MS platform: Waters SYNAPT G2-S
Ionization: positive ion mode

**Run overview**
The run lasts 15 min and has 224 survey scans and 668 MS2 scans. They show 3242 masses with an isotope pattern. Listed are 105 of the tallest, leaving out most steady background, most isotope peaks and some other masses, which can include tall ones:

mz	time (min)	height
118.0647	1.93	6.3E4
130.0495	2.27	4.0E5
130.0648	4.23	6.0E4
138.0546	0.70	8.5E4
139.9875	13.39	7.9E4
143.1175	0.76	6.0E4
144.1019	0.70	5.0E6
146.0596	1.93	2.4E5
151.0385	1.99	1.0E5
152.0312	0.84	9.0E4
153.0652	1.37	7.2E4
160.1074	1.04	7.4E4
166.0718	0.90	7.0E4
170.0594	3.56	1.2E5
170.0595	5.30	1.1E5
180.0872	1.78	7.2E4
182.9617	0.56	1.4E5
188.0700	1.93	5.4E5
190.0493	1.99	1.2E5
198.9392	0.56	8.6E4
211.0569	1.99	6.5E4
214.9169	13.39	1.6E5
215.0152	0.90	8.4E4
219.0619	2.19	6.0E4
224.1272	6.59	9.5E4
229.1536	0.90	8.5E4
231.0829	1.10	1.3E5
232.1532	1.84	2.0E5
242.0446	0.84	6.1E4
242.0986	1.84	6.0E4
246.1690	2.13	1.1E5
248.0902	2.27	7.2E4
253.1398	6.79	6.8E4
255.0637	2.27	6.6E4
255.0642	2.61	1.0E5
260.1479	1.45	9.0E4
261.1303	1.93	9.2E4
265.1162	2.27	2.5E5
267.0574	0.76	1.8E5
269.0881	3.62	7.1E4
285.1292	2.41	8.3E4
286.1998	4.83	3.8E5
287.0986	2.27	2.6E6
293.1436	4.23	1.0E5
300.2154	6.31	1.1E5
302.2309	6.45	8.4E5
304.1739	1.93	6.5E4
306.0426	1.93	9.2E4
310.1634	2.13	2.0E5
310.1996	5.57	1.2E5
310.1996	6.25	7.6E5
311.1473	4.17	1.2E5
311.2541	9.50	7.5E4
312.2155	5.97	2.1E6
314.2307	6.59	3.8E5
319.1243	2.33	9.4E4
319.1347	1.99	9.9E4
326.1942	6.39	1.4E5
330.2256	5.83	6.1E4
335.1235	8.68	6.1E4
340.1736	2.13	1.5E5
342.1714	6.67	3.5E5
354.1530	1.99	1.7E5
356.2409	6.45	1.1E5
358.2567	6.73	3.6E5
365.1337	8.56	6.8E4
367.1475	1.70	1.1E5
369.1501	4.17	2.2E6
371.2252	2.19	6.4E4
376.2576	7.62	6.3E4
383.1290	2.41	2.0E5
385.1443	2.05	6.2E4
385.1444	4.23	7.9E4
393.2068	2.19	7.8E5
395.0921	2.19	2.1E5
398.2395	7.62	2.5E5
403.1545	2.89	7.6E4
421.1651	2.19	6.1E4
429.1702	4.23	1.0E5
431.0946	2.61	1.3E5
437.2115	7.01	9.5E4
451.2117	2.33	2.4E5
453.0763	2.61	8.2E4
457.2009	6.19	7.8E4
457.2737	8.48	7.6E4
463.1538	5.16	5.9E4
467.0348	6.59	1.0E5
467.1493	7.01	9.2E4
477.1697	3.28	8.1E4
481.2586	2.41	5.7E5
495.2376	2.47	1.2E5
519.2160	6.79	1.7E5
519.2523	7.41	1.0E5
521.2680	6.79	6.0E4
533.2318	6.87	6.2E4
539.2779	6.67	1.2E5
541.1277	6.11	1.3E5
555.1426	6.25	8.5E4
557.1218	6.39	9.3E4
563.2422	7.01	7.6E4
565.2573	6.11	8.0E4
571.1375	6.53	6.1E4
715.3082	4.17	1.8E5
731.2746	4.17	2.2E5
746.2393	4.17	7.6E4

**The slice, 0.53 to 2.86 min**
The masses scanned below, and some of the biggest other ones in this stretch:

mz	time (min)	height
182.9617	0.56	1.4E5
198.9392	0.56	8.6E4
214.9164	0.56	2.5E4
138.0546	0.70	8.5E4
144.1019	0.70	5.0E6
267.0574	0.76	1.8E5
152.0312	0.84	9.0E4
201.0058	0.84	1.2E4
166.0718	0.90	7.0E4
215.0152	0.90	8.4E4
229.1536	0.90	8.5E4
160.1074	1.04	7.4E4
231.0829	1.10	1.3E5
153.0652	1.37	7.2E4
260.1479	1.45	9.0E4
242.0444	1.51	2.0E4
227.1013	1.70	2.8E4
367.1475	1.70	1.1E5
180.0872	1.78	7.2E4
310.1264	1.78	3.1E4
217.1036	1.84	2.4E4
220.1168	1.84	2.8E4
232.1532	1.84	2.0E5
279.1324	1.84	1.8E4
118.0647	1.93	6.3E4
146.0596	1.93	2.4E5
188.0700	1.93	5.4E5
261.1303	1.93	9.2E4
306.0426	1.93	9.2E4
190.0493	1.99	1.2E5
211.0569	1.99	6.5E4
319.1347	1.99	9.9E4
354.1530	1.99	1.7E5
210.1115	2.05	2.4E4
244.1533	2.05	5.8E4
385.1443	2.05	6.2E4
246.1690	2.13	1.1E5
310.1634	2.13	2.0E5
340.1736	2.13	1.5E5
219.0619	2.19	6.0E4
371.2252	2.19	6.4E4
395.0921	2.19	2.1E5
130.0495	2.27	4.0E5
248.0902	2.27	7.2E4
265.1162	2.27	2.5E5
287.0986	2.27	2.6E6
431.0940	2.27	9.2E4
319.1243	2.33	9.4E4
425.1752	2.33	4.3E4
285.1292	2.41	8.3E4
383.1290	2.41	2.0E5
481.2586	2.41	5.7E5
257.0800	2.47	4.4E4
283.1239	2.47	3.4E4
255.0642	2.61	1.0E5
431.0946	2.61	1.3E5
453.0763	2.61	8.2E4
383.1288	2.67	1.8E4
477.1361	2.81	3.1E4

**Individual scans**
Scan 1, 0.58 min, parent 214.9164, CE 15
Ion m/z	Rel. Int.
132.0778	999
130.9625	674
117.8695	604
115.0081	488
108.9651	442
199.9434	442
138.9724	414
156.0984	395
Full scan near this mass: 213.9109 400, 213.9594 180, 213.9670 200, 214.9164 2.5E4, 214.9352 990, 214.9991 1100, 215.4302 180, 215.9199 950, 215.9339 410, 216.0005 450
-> Likely inorganic or metal-containing ion. A better scan would help confirm this. Estimated probability 0.78.

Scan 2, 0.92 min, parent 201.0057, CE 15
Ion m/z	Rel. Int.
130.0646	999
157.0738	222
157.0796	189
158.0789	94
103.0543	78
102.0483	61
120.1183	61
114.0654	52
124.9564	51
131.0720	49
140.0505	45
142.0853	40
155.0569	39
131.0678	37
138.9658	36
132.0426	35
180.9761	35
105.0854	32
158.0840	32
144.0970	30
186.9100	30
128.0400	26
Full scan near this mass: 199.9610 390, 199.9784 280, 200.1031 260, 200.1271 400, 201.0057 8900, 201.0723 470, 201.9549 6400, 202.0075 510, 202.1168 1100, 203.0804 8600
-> No annotation.

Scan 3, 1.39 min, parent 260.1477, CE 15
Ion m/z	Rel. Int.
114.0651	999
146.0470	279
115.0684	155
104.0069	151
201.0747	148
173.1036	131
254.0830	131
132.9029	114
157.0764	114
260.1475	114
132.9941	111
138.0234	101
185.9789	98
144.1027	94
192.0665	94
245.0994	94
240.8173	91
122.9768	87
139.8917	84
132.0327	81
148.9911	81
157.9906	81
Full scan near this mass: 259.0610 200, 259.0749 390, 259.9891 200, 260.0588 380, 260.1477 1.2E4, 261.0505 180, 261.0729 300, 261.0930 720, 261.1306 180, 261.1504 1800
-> Precursor loses C3H9N to 201.0747. By mass alone: 114.0651 C4H8N3O+.

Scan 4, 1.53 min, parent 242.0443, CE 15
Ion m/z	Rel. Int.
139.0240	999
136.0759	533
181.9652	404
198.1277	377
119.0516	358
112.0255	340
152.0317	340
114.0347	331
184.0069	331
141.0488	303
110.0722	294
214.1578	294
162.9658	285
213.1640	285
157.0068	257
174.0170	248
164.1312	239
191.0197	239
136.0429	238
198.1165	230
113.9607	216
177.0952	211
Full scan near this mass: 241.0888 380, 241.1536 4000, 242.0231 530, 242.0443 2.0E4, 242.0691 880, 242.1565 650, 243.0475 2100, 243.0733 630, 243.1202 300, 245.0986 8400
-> Ranked ion formulas (unconfirmed): C8H11F3NO2S+, score 0.15.

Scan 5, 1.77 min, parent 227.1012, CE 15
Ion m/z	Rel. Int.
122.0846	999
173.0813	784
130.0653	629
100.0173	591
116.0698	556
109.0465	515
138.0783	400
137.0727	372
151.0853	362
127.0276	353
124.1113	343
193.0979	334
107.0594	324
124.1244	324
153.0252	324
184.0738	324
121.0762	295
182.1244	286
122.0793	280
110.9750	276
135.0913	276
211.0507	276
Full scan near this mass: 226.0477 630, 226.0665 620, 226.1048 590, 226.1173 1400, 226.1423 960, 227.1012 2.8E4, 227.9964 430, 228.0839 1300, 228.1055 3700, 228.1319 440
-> By mass alone: 116.0698 C5H10NO2+. Ranked ion formulas (unconfirmed): C10H15N2O4+, score 0.23.

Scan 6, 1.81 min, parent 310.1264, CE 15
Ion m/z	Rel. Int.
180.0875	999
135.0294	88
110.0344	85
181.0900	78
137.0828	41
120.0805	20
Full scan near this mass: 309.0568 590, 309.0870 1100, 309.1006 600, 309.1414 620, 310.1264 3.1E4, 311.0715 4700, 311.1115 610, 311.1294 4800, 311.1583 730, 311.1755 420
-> Ranked ion formulas (unconfirmed): C10H20N3O8+, score 0.08.

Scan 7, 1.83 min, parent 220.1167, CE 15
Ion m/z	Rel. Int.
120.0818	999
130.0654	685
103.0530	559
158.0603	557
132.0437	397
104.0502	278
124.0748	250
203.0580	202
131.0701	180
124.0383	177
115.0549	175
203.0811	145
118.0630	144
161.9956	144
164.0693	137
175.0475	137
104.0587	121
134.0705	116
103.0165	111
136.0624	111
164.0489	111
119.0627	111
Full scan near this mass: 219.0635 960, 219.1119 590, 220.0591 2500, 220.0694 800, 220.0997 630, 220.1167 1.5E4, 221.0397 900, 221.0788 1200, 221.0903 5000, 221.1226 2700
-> Likely pantothenic acid, CC(C)(CO)C(O)C(=O)NCCC(=O)O (C9H17NO5, [M+H]+). A better scan would help confirm this. Estimated probability 0.75.
Possible structures for C9H17NO5 [M+H]+ (probability): pantothenic acid, CC(C)(CO)C(O)C(=O)NCCC(=O)O, p=0.75; 3-[(2,4-dihydroxy-4-methylpentanoyl)amino]propanoic acid, CC(C)(O)CC(O)C(=O)NCCC(=O)O, p=0.03; none of these, p=0.22
Assigned peaks: 103.0530: C8H7+; 104.0502: C7H6N+; 120.0818: C8H10N+; 124.0383: C6H6NO2+; 124.0748: C7H10NO+; 130.0654: C9H8N+; 132.0437: C8H6NO+

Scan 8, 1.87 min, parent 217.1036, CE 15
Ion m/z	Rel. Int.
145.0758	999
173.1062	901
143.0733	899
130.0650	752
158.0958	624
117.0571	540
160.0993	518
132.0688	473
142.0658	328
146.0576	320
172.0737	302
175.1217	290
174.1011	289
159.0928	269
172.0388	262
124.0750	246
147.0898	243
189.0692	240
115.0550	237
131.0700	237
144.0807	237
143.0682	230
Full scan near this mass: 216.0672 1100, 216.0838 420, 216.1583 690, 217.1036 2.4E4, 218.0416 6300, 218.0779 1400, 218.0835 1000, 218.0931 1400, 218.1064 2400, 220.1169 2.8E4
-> By mass alone: 115.0550 C9H7+.

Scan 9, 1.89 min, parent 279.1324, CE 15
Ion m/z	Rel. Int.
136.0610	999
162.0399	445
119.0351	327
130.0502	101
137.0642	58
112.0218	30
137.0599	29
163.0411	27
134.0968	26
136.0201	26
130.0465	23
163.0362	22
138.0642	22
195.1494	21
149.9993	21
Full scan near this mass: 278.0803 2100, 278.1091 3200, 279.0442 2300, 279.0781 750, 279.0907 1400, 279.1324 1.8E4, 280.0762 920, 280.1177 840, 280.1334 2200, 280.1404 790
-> C14H19N2O4+; most likely C14H18N2O4 as [M+H]+. No structure assigned. Estimated probability 0.91. Class: Carboxylic acids and derivatives. A better scan would help confirm this.
Assigned peaks: 119.0351: C4H7O4+ (loss of C10H12N2); 130.0502: C5H8NO3+ (loss of C9H11NO); 136.0610: C4H10NO4+ (loss of C10H9N)

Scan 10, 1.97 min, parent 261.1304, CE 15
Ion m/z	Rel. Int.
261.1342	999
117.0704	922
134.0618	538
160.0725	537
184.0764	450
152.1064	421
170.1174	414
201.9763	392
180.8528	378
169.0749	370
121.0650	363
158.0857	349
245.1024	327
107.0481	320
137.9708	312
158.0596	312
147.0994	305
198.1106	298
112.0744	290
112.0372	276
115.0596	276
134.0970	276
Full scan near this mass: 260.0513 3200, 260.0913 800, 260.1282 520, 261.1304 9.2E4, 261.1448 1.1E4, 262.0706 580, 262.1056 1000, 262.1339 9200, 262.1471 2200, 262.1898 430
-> By mass alone: 117.0704 C9H9+.

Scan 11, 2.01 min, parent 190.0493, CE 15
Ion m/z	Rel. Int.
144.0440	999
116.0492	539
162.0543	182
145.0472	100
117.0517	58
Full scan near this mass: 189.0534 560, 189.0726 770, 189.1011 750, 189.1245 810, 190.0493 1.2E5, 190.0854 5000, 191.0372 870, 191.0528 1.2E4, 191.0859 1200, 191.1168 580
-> Likely Kynurenic acid, O=C(O)c1cc(=O)c2ccccc2[nH]1 (C10H7NO3, [M+H]+). Estimated probability 0.89. Class: Quinolines and derivatives.
Possible structures for C10H7NO3 [M+H]+ (probability): Kynurenic acid, O=C(O)c1cc(=O)c2ccccc2[nH]1, p=0.89; none of these, p=0.11
Assigned peaks: 116.0492: C8H6N+ (loss of C2H2O3); 144.0440: C9H6NO+ (loss of CH2O2); 162.0543: C9H8NO2+ (loss of CO)

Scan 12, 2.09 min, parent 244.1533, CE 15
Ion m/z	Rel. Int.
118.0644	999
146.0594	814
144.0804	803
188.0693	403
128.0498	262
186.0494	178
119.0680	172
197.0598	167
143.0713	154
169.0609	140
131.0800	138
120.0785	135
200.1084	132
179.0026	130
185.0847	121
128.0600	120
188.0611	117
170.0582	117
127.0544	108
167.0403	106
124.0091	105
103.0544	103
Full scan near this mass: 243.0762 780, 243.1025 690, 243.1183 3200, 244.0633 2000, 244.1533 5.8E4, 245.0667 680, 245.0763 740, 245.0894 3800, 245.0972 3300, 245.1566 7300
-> Tentative composition C12H22NO4+. A better scan would help confirm this. Estimated probability 0.82.
Assigned peaks: 103.0544: C8H7+; 118.0644: C8H8N+; 127.0544: C10H7+; 128.0498: C9H6N+; 143.0713: C7H11O3+ (loss of C5H11NO); 144.0804: C10H10N+; 146.0594: C9H8NO+

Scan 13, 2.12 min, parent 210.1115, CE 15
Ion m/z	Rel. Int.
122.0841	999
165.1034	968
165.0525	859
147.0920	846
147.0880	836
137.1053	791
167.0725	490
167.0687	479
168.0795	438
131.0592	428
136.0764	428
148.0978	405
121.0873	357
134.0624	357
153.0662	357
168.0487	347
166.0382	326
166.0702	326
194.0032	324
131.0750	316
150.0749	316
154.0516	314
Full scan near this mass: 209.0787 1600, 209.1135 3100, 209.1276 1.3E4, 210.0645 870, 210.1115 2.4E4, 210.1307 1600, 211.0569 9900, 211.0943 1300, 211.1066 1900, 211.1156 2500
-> Tentative composition C11H16NO3+. A better scan would help confirm this. Some main peaks are unassigned, so the spectrum may be mixed.

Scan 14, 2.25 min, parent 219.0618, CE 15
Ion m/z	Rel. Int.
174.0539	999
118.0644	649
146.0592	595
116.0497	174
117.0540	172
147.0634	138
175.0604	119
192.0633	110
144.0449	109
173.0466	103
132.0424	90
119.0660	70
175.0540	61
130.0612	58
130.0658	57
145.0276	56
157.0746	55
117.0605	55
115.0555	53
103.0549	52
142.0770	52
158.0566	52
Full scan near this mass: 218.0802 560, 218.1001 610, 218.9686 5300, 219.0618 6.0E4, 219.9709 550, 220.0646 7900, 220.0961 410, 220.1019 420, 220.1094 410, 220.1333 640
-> Tentative composition C10H12NaO4+. Possibly formed in the source. Some main peaks are unassigned, so the spectrum may be mixed.

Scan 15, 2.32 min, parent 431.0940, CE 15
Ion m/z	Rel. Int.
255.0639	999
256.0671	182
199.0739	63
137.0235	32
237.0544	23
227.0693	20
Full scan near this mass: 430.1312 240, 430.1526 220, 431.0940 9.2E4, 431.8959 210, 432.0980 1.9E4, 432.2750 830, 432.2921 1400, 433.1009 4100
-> C21H19O10+; most likely C21H18O10 as [M+H]+. No structure assigned. Estimated probability 0.84. Class: Isoflavonoids.
Possible structures for C21H18O10 [M+H]+ (probability): daidzein-7-o-glucuronide, O=C(O)C1OC(Oc2ccc3c(=O)c(-c4ccc(O)cc4)coc3c2)C(O)C(O)C1O, p=0.49; Daidzein 4'-O-glucuronide, O=C(O)C1OC(Oc2ccc(-c3coc4cc(O)ccc4c3=O)cc2)C(O)C(O)C1O, p=0.06; none of these, p=0.45
Assigned peaks: 199.0739: C13H11O2+; 255.0639: C15H11O4+ (loss of C6H8O6)

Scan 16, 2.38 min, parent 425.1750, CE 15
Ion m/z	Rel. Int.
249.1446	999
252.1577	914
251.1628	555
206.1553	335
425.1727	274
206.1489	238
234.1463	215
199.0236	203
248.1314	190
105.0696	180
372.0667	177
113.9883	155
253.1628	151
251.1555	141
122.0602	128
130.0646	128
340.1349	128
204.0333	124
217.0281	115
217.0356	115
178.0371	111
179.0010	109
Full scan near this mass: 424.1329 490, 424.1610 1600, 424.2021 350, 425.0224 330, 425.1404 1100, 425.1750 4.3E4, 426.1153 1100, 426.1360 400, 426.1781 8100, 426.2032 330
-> Precursor loses C6H8O6 to 249.1446.

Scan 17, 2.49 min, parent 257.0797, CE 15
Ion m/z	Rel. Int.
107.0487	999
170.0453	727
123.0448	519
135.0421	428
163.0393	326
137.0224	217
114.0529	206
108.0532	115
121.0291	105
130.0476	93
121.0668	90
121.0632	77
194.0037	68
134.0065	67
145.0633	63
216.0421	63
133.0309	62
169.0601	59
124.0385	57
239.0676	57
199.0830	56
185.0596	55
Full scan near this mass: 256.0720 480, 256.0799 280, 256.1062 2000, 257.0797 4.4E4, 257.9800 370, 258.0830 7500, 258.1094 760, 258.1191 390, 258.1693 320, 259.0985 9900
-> C15H13O4+; most likely C15H12O4 as [M+H]+. No structure assigned. Estimated probability 0.72.
Possible structures for C15H12O4 [M+H]+ (probability): Dihydrodaidzein, O=C1c2ccc(O)cc2OCC1c1ccc(O)cc1, p=0.15; none of these, p=0.85
Assigned peaks: 107.0487: C7H7O+ (loss of C8H6O3); 121.0291: C7H5O2+ (loss of C8H8O2); 123.0448: C7H7O2+ (loss of C8H6O2); 137.0224: C7H5O3+ (loss of C8H8O); 163.0393: C9H7O3+ (loss of C6H6O); 185.0596: C12H9O2+ (loss of C3H4O2)

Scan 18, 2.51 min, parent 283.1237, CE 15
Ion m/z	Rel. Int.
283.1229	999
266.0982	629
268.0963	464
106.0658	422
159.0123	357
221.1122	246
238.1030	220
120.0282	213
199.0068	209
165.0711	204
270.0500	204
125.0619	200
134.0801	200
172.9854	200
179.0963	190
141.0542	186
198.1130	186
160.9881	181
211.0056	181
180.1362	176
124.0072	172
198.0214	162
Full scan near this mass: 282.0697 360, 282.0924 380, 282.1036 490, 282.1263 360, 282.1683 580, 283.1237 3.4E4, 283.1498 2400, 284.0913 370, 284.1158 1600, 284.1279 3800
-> Precursor loses NH3 to 266.0982, CH3NO to 238.1030. By mass alone: 134.0801 C5H12NO3+, 106.0658 C7H8N+.

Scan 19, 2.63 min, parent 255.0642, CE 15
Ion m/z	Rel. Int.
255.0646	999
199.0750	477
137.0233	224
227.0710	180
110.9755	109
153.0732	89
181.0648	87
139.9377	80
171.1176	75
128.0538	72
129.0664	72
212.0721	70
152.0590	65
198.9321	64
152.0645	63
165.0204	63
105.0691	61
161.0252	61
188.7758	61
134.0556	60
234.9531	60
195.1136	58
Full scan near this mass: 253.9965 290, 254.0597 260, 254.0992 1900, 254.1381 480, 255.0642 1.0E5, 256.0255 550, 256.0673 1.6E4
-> Composition C15H11O4+; not identified further.

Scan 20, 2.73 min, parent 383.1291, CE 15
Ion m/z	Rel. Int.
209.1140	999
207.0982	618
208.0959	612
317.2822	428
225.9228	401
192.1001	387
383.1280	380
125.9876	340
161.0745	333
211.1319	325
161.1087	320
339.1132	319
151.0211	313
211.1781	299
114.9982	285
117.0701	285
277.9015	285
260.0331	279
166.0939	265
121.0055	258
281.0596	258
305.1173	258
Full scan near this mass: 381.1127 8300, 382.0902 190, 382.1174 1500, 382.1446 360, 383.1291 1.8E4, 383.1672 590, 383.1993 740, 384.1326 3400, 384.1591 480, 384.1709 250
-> Precursor loses C6H8O6 to 207.0982. By mass alone: 117.0701 C9H9+.

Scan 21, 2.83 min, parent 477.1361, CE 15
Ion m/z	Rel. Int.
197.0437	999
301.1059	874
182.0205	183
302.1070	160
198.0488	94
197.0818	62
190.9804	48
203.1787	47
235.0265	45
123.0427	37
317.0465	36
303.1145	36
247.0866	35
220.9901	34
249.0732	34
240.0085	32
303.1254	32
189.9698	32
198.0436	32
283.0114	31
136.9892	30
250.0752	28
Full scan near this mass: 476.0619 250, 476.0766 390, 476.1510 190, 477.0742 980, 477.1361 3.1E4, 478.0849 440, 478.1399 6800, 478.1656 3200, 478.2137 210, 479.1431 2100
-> C23H25O11+; most likely C23H24O11 as [M+H]+. No structure assigned. Estimated probability 0.75.
Assigned peaks: 197.0437: C9H9O5+; 197.0818: C10H13O4+; 301.1059: C17H17O5+ (loss of C6H8O6)

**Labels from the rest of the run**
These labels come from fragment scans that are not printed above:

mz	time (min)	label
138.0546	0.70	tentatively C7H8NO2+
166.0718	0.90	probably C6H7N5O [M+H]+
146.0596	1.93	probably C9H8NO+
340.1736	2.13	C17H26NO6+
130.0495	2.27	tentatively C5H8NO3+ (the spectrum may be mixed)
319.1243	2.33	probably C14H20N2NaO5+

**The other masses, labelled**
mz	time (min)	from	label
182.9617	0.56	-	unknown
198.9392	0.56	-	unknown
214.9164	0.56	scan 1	probably an inorganic or metal-containing ion
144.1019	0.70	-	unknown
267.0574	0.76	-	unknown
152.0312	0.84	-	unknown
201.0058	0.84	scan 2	unknown
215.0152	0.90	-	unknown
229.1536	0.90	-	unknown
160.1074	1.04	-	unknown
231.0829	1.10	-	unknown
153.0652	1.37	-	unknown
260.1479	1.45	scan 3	unknown
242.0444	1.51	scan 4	unknown
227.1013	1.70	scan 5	unknown
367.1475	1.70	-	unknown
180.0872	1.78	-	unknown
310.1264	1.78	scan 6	unknown
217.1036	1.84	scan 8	unknown
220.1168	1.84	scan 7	likely pantothenic acid, C9H17NO5 [M+H]+
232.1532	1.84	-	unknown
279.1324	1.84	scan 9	probably C14H18N2O4 [M+H]+
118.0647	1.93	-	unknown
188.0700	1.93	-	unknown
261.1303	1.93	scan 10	unknown
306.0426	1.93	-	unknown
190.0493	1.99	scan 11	likely Kynurenic acid, C10H7NO3 [M+H]+
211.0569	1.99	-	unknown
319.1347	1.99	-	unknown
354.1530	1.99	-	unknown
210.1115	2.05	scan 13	tentatively C11H16NO3+ (the spectrum may be mixed)
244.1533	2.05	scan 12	tentatively C12H22NO4+
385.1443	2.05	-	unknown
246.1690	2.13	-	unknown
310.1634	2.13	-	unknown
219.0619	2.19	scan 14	tentatively C10H12NaO4+ (the spectrum may be mixed)
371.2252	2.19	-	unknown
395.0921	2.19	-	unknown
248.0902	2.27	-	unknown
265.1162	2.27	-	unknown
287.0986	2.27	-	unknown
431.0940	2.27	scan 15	probably C21H18O10 [M+H]+
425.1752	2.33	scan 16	unknown
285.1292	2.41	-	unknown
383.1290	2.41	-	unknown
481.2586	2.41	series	likely an ethoxylated polymer, in a series with steps of C2H4O
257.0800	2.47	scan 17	probably C15H12O4 [M+H]+
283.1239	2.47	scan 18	unknown
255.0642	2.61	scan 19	probably C15H11O4+
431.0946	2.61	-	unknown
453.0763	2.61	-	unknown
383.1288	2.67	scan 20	unknown
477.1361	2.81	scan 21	probably C23H24O11 [M+H]+